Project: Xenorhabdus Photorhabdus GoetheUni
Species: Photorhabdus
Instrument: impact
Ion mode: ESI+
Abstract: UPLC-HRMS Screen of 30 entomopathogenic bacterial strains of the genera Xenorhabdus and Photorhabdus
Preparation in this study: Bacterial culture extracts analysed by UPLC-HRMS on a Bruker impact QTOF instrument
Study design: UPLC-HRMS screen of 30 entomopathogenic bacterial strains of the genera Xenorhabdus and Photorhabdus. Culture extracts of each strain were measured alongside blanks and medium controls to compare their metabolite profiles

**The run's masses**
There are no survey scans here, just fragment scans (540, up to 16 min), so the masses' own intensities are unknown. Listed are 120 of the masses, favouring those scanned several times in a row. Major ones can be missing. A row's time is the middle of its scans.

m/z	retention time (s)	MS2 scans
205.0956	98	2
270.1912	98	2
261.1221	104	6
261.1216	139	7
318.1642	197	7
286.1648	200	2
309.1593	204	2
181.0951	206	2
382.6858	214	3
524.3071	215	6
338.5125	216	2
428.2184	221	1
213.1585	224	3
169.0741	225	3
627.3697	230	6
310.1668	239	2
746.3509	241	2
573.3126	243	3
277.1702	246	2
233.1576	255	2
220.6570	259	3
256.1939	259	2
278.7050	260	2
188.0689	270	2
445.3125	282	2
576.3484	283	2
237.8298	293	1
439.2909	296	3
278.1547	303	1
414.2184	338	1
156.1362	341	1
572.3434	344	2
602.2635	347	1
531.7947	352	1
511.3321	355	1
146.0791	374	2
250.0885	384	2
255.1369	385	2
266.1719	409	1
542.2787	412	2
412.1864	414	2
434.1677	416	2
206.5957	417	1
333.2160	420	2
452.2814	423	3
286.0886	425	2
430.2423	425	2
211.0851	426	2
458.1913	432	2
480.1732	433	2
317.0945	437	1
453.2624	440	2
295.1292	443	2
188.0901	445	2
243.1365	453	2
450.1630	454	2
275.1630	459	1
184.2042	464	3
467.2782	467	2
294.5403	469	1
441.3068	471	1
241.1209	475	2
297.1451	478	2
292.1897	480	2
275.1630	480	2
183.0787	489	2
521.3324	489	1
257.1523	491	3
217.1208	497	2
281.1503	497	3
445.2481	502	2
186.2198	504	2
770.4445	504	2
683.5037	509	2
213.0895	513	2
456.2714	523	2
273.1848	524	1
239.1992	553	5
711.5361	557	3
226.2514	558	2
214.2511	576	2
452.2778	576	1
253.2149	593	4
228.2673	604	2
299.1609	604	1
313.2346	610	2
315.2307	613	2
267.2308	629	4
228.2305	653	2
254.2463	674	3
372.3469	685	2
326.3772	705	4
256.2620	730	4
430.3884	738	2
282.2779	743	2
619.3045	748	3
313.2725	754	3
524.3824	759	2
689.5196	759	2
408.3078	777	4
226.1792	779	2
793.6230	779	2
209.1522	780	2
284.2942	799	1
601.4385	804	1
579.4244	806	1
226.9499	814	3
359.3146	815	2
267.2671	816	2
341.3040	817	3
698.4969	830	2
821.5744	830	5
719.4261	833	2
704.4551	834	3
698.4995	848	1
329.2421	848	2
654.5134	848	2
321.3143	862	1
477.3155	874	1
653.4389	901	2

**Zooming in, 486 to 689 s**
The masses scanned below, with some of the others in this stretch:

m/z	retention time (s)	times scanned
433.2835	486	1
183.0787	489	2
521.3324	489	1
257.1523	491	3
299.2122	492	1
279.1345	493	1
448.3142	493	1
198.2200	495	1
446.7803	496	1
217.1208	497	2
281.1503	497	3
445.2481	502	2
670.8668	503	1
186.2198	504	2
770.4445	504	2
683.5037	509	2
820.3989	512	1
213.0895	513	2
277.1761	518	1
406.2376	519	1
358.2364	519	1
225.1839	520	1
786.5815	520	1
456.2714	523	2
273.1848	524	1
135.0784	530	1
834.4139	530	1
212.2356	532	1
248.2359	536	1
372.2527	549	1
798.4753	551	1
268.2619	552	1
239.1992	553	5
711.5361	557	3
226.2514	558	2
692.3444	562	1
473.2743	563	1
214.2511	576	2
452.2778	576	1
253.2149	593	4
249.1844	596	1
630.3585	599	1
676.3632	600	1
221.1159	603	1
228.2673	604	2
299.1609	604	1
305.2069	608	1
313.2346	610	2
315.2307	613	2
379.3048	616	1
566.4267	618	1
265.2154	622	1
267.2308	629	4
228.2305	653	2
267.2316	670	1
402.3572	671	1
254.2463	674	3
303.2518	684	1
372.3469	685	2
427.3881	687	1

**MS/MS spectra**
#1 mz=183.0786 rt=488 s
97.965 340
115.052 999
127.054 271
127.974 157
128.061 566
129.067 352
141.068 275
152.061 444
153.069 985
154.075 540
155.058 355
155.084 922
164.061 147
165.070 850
Ion formula C13H11O+; adduct and structure open.
Peak assignments:
  115.052 C9H7+ loss of C4H4O
  127.054 C10H7+ loss of C3H4O
  129.067 C10H9+ loss of C3H2O
  141.068 C11H9+ loss of C2H2O
  153.069 C12H9+ loss of CH2O
  155.084 C12H11+ loss of CO

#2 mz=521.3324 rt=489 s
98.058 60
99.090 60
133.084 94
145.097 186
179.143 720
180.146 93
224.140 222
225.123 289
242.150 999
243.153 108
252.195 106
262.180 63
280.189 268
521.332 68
C27H44N4O6, seen as [M+H]+: *N=C(C(=O)NC1CC(O)CCNC(=O)C=CC(C)NC1=O)C(C)O with * = one 12:1 acyl chain.
Peak assignments:
  98.058 C5H8NO+
  99.090 C5H11N2+
  145.097 C6H13N2O2+
  179.143 C12H19O+
  252.195 C15H26NO2+
  262.180 C16H24NO2+
  280.189 C16H26NO3+
  521.332 C27H45N4O6+ precursor

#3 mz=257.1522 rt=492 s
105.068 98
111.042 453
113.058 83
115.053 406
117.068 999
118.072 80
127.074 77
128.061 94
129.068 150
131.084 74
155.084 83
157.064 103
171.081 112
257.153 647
Tentative composition C17H21O2+. This ion alone may not settle the call.
Peak assignments:
  105.068 C8H9+ loss of C9H12O2
  111.042 C6H7O2+ loss of C11H14
  113.058 C6H9O2+ loss of C11H12
  115.053 C9H7+ loss of C8H14O2
  117.068 C9H9+ loss of C8H12O2
  127.074 C7H11O2+ loss of C10H10
  129.068 C10H9+ loss of C7H12O2
  131.084 C10H11+ loss of C7H10O2
  155.084 C12H11+ loss of C5H10O2
  157.064 C11H9O+ loss of C6H12O
  171.081 C12H11O+ loss of C5H10O
  257.153 C17H21O2+ precursor

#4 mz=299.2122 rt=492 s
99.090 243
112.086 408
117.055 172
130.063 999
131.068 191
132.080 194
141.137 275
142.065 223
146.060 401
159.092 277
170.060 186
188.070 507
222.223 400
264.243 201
Low-mass fragments fit 141.137 C8H17N2+, 99.090 C5H11N2+.

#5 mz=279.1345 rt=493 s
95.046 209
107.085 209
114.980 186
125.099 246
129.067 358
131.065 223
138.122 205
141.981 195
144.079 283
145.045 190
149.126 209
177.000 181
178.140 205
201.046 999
Tentative composition C14H19N2O4+. The call may need more than this one scan. Some main peaks are unassigned, so the spectrum may be mixed.

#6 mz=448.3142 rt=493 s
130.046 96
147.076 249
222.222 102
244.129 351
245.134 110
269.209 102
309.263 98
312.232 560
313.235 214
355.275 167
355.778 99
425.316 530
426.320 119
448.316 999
No confident match or formula.

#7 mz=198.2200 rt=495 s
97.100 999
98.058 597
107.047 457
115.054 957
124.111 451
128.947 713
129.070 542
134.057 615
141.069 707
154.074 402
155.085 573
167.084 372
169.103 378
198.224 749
Low-mass fragments fit 97.100 C7H13+.

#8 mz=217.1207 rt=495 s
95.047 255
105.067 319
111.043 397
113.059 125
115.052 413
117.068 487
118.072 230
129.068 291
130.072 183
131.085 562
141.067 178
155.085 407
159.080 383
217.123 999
Ion formula C14H17O2+; adduct and structure open.
Peak assignments:
  95.047 C6H7O+ loss of C8H10O
  105.067 C8H9+ loss of C6H8O2
  111.043 C6H7O2+ loss of C8H10
  113.059 C6H9O2+ loss of C8H8
  115.052 C9H7+ loss of C5H10O2
  117.068 C9H9+ loss of C5H8O2
  129.068 C10H9+ loss of C4H8O2
  131.085 C10H11+ loss of C4H6O2
  155.085 C12H11+ loss of C2H6O2
  159.080 C11H11O+ loss of C3H6O
  217.123 C14H17O2+ precursor

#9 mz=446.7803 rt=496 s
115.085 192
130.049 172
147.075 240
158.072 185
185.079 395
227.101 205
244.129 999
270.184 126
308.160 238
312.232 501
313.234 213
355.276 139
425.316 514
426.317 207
Low-mass fragments fit 115.085 C5H11N2O+.

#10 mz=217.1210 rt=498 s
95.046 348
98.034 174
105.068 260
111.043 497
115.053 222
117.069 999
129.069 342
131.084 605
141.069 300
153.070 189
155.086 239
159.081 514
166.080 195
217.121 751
Tentative composition C14H17O2+.
Peak assignments:
  105.068 C8H9+ loss of C6H8O2
  111.043 C6H7O2+ loss of C8H10
  115.053 C9H7+ loss of C5H10O2
  117.069 C9H9+ loss of C5H8O2
  129.069 C10H9+ loss of C4H8O2
  131.084 C10H11+ loss of C4H6O2
  141.069 C11H9+ loss of C3H8O2
  153.070 C12H9+
  155.086 C12H11+ loss of C2H6O2
  217.121 C14H17O2+ precursor

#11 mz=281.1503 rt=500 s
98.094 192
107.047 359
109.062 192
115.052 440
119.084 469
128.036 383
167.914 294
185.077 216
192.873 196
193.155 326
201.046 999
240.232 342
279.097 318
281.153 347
Low-mass fragments fit 98.094 C6H12N+.

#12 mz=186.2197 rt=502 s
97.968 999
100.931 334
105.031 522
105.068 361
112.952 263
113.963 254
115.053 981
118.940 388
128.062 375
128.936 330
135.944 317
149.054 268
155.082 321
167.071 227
Tentative composition C12H28N+. This scan alone may not settle the call. Some main peaks are unassigned, so the spectrum may be mixed.

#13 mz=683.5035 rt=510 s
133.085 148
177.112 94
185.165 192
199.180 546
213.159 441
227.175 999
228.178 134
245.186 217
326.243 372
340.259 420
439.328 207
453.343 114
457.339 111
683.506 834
Likely formula C35H66N6O7 ([M+H]+, ion C35H67N6O7+).
Peak assignments:
  185.165 C10H21N2O+
  199.180 C11H23N2O+
  439.328 C23H43N4O4+
  453.343 C24H45N4O4+
  457.339 C23H45N4O5+
  683.506 C35H67N6O7+ precursor

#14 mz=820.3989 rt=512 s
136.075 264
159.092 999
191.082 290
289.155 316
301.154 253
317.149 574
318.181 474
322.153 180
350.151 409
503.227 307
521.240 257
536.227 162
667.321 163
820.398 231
Likely formula C45H53N7O8 ([M+H]+, ion C45H54N7O8+).
Peak assignments:
  136.075 C8H10NO+
  159.092 C10H11N2+
  191.082 C15H11+
  820.398 C45H54N7O8+ precursor

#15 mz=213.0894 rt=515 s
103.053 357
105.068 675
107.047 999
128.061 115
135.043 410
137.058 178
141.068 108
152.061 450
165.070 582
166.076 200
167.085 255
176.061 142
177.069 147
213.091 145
Ion formula C14H13O2+; adduct and structure open.
Peak assignments:
  103.053 C8H7+ loss of C6H6O2
  105.068 C8H9+ loss of C6H4O2
  107.047 C7H7O+ loss of C7H6O
  135.043 C8H7O2+ loss of C6H6
  137.058 C8H9O2+ loss of C6H4
  141.068 C11H9+ loss of C3H4O2
  167.085 C13H11+ loss of CH2O2
  177.069 C14H9+ loss of 2 H2O
  213.091 C14H13O2+ precursor

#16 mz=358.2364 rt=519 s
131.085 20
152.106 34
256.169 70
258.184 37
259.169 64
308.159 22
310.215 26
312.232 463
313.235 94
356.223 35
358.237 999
Likely formula C22H31NO3 ([M+H]+, ion C22H32NO3+).
Peak assignments:
  131.085 C10H11+
  152.106 C9H14NO+
  256.169 C17H22NO+ loss of C5H10O2
  258.184 C17H24NO+ loss of C5H8O2
  259.169 C17H23O2+ loss of C5H9NO
  310.215 C21H28NO+ loss of CH4O2
  312.232 C21H30NO+ loss of CH2O2
  358.237 C22H32NO3+ precursor

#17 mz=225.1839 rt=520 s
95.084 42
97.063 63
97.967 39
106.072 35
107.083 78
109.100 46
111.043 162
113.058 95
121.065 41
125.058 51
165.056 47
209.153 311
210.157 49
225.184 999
Ion formula C14H25O2+; adduct and structure open.
Peak assignments:
  95.084 C7H11+ loss of C7H14O2
  97.063 C6H9O+ loss of C8H16O
  107.083 C8H11+ loss of C6H14O2
  109.100 C8H13+ loss of C6H12O2
  111.043 C6H7O2+ loss of C8H18
  113.058 C6H9O2+ loss of C8H16
  121.065 C8H9O+
  125.058 C7H9O2+ loss of C7H16
  209.153 C13H21O2+ loss of CH4
  225.184 C14H25O2+ precursor

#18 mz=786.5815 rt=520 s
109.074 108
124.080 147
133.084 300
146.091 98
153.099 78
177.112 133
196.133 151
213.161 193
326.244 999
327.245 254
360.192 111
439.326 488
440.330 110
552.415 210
Likely formula C43H75N7O6 ([M+H]+, ion C43H76N7O6+). Likely class: Carboxylic acids and derivatives. This scan alone may not settle the call.
Ranked candidates for C43H75N7O6 [M+H]+:
  CNC(C(=O)NC(C(=O)N(C)C(C(=O)N(C)C(C(=O)N(C)C(C(=O)N(C)C(C(=O)NCCc1ccccc1)C(C)C)C(C)C)C(C)C)C(C)C)C(C)C)C(C)C (0.23)
  CC(C)C(N)C(=O)N(C)C(C(=O)N(C)C(C(=O)N(C)C(C(=O)N(C)C(C(=O)N(C)C(C(=O)NCCc1ccccc1)C(C)C)C(C)C)C(C)C)C(C)C)C(C)C (in silico) (0.03)
  not listed (0.74)
Peak assignments:
  109.074 C6H9N2+
  146.091 C5H12N3O2+
  196.133 C11H18NO2+
  213.161 C16H21+

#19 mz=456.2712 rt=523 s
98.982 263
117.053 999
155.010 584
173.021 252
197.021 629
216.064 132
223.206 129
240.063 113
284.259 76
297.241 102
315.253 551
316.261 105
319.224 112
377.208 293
A weak lead: LPE 15:0;O, C20H42NO8P, [M+H]+.
Peak assignments:
  98.982 H4O4P+
  117.053 C5H9O3+
  223.206 C15H27O+
  297.241 C18H33O3+
  315.253 C18H35O4+ loss of C2H8NO4P
  377.208 C18H34O6P+

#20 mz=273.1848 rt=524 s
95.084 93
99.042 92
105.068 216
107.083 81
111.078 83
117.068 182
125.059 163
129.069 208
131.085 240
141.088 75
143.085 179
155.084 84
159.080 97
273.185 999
Tentative composition C18H25O2+. The call may need more than this one scan.
Peak assignments:
  95.084 C7H11+ loss of C11H14O2
  99.042 C5H7O2+ loss of C13H18
  105.068 C8H9+ loss of C10H16O2
  107.083 C8H11+ loss of C10H14O2
  111.078 C7H11O+ loss of C11H14O
  117.068 C9H9+ loss of C9H16O2
  125.059 C7H9O2+ loss of C11H16
  129.069 C10H9+ loss of C8H16O2
  131.085 C10H11+ loss of C8H14O2
  141.088 C8H13O2+ loss of C10H12
  143.085 C11H11+ loss of C7H14O2
  155.084 C12H11+ loss of C6H14O2
  159.080 C11H11O+ loss of C7H14O
  273.185 C18H25O2+ precursor

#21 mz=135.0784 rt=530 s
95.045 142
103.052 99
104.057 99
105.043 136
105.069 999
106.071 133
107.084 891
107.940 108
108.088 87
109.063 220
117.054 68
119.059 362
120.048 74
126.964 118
Tentative composition C9H11O+. This scan alone may not settle the call.
Peak assignments:
  103.052 C8H7+ loss of CH4O
  105.069 C8H9+ loss of CH2O
  107.084 C8H11+ loss of CO
  109.063 C7H9O+ loss of C2H2

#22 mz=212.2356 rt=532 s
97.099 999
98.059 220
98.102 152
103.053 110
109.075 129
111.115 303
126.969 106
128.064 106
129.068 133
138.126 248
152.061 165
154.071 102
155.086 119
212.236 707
Tentative composition C14H30N+.

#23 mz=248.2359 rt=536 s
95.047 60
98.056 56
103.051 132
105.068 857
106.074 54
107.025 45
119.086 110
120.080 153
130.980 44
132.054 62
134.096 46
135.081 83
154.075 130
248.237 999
Tentative composition C17H30N+.
Peak assignments:
  105.068 C8H9+ loss of C9H21N
  119.086 C9H11+ loss of C8H19N
  120.080 C8H10N+ loss of C9H20
  134.096 C9H12N+ loss of C8H18
  248.237 C17H30N+ precursor

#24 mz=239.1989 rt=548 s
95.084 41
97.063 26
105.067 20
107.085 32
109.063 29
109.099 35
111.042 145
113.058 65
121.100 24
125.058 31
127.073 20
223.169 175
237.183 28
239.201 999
Likely formula C15H26O2 ([M+H]+, ion C15H27O2+). This scan alone may not settle the call.
Peak assignments:
  95.084 C7H11+ loss of C8H16O2
  97.063 C6H9O+ loss of C9H18O
  105.067 C8H9+
  107.085 C8H11+ loss of C7H16O2
  109.063 C7H9O+ loss of C8H18O
  109.099 C8H13+ loss of C7H14O2
  111.042 C6H7O2+ loss of C9H20
  113.058 C6H9O2+ loss of C9H18
  121.100 C9H13+ loss of C6H14O2
  125.058 C7H9O2+ loss of C8H18
  127.073 C7H11O2+ loss of C8H16
  223.169 C14H23O2+ loss of CH4
  239.201 C15H27O2+ precursor

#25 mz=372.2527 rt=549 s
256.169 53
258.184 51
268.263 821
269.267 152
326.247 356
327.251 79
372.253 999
Precursor loses CH2O2 to 326.247. Candidate ion formulas, none certain: C23H34NO3+, score 0.81. The first would be C23H33NO3 as [M+H]+. Under C23H34NO3+: assigned ions: 326.247 C22H32NO+, 258.184 C17H24NO+, 256.169 C17H22NO+.

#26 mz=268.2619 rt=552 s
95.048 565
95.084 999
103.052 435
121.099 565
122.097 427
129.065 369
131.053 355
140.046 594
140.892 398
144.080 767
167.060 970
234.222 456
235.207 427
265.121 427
Tentative composition C17H34NO+. This scan alone may not settle the call.

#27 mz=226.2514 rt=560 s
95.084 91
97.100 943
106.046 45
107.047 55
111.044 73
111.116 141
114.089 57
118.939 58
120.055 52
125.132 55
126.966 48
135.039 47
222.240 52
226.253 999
Tentative composition C15H32N+.
Peak assignments:
  95.084 C7H11+
  97.100 C7H13+ loss of C8H19N
  111.116 C8H15+ loss of C7H17N
  125.132 C9H17+ loss of C6H15N
  226.253 C15H32N+ precursor

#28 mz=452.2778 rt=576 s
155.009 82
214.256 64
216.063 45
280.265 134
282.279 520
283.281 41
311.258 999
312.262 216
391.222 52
[M+H]+ of LPE 16:1, C21H42NO7P (rule-based lipid annotation). Double-bond position and branching are not determined.
Peak assignments:
  155.009 C3H8O5P+
  282.279 C18H36NO+ loss of C3H7O6P
  311.258 C19H35O3+ loss of C2H8NO4P
  391.222 C19H36O6P+ loss of C2H7NO

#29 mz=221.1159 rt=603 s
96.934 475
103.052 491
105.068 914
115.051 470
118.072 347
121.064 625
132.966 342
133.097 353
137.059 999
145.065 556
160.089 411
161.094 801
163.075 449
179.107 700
Likely formula C13H16O3 ([M+H]+, ion C13H17O3+).
Peak assignments:
  103.052 C8H7+ loss of C5H10O3
  105.068 C8H9+ loss of C5H8O3
  115.051 C9H7+ loss of C4H10O3
  121.064 C8H9O+ loss of C5H8O2
  137.059 C8H9O2+ loss of C5H8O
  145.065 C10H9O+ loss of C3H8O2
  161.094 C11H13O+ loss of C2H4O2
  163.075 C10H11O2+ loss of C3H6O
  179.107 C11H15O2+ loss of C2H2O

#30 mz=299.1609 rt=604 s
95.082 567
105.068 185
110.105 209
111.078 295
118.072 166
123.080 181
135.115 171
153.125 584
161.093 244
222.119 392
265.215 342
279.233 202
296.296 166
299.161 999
No confident match or formula.

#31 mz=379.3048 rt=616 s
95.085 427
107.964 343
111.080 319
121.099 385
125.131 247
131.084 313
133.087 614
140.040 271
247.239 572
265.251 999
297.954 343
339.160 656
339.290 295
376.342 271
Low-mass fragments fit 125.131 C9H17+.

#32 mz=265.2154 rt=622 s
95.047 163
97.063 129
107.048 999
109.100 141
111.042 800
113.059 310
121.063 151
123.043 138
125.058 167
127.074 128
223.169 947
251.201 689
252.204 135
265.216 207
Ion formula C17H29O2+; adduct and structure open. This scan alone may not settle the call.
Peak assignments:
  95.047 C6H7O+ loss of C11H22O
  97.063 C6H9O+ loss of C11H20O
  107.048 C7H7O+ loss of C10H22O
  109.100 C8H13+ loss of C9H16O2
  111.042 C6H7O2+ loss of C11H22
  113.059 C6H9O2+ loss of C11H20
  121.063 C8H9O+ loss of C9H20O
  123.043 C7H7O2+ loss of C10H22
  125.058 C7H9O2+ loss of C10H20
  127.074 C7H11O2+ loss of C10H18
  223.169 C14H23O2+ loss of C3H6
  251.201 C16H27O2+ loss of CH2
  265.216 C17H29O2+ precursor

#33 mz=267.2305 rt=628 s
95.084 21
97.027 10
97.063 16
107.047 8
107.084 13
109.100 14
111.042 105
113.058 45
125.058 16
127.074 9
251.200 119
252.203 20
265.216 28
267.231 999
Likely formula C17H30O2 ([M+H]+, ion C17H31O2+).
Peak assignments:
  95.084 C7H11+ loss of C10H20O2
  97.027 C5H5O2+ loss of C12H26
  97.063 C6H9O+ loss of C11H22O
  107.047 C7H7O+
  107.084 C8H11+ loss of C9H20O2
  109.100 C8H13+ loss of C9H18O2
  111.042 C6H7O2+ loss of C11H24
  113.058 C6H9O2+ loss of C11H22
  125.058 C7H9O2+ loss of C10H22
  127.074 C7H11O2+ loss of C10H20
  251.200 C16H27O2+ loss of CH4
  267.231 C17H31O2+ precursor

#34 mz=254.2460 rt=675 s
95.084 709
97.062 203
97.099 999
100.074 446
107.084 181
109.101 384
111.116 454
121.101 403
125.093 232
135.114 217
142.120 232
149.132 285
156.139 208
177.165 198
A weak lead: FA 16:1 amide, C16H31NO, [M+H]+.
Peak assignments:
  95.084 C7H11+ loss of C9H21NO
  97.062 C6H9O+ loss of C10H23N
  97.099 C7H13+ loss of C9H19NO
  100.074 C5H10NO+ loss of C11H22
  107.084 C8H11+
  109.101 C8H13+ loss of C8H19NO
  111.116 C8H15+ loss of C8H17NO
  121.101 C9H13+
  125.093 C8H13O+ loss of C8H19N
  135.114 C10H15+
  142.120 C8H16NO+ loss of C8H16

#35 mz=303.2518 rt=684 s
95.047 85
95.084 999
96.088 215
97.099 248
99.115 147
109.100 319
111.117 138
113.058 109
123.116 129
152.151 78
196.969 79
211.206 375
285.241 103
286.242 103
A weak lead: MG 14:0, C17H34O4, [M+H]+.
Peak assignments:
  95.047 C6H7O+
  95.084 C7H11+
  97.099 C7H13+
  99.115 C7H15+
  109.100 C8H13+
  111.117 C8H15+ loss of C9H20O4
  113.058 C6H9O2+
  123.116 C9H15+
  211.206 C14H27O+ loss of C3H8O3
  285.241 C17H33O3+ loss of H2O

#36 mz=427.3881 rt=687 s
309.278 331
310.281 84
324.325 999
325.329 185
[M+H]+ of C25H50N2O3; a weak lead is carboxymethyl-dimethyl-[3-(octadecanoylamino)propyl]azanium, CCCCCCCCCCCCCCCCCC(=O)NCCC[N+](C)(C)CC(=O)[O-] or something close to it.
Peak assignments:
  309.278 C20H37O2+ loss of C5H14N2O
  324.325 C21H42NO+ loss of C4H9NO2

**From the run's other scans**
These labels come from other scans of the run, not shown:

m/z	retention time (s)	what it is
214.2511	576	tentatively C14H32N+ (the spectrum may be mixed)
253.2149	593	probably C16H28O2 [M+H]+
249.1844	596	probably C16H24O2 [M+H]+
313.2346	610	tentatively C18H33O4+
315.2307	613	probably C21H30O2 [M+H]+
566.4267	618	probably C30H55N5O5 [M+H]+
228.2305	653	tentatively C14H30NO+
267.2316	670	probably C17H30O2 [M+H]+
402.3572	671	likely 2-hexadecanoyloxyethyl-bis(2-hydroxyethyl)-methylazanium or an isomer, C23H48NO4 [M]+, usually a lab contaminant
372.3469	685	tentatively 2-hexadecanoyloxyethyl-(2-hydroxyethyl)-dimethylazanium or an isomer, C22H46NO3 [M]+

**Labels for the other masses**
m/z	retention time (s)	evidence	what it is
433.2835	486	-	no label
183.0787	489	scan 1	C13H11O+
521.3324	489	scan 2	probably C27H44N4O6 [M+H]+
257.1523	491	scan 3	tentatively C17H21O2+
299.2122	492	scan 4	no label
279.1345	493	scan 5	tentatively C14H19N2O4+ (the spectrum may be mixed)
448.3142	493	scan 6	no label
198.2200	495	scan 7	no label
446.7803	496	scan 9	no label
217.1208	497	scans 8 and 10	C14H17O2+
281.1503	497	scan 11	no label
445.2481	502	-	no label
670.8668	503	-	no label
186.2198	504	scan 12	tentatively C12H28N+ (the spectrum may be mixed)
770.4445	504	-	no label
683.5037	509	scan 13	probably C35H66N6O7 [M+H]+
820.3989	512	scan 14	probably C45H53N7O8 [M+H]+
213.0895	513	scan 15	C14H13O2+
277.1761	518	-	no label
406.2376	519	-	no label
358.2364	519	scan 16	probably C22H31NO3 [M+H]+
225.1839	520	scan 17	C14H25O2+
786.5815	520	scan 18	probably C43H75N7O6 [M+H]+
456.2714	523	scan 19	tentatively LPE 15:0;O, C20H42NO8P [M+H]+
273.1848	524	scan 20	tentatively C18H25O2+
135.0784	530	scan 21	tentatively C9H11O+
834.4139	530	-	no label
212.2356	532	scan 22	tentatively C14H30N+
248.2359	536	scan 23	tentatively C17H30N+
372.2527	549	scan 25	no label
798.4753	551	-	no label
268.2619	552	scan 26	tentatively C17H34NO+
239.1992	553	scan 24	probably C15H26O2 [M+H]+
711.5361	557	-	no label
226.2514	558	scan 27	tentatively C15H32N+
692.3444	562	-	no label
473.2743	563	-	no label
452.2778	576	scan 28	LPE 16:1, C21H42NO7P [M+H]+
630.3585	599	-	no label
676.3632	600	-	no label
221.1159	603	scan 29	probably C13H16O3 [M+H]+
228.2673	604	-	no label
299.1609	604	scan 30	no label
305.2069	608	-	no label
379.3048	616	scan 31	no label
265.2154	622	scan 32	probably C17H29O2+
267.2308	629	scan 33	probably C17H30O2 [M+H]+
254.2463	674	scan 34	tentatively FA 16:1 amide, C16H31NO [M+H]+
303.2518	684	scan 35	tentatively MG 14:0, C17H34O4 [M+H]+
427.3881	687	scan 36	tentatively carboxymethyl-dimethyl-[3-(octadecanoylamino)propyl]azanium or an isomer, C25H50N2O3 [M+H]+, usually a lab contaminant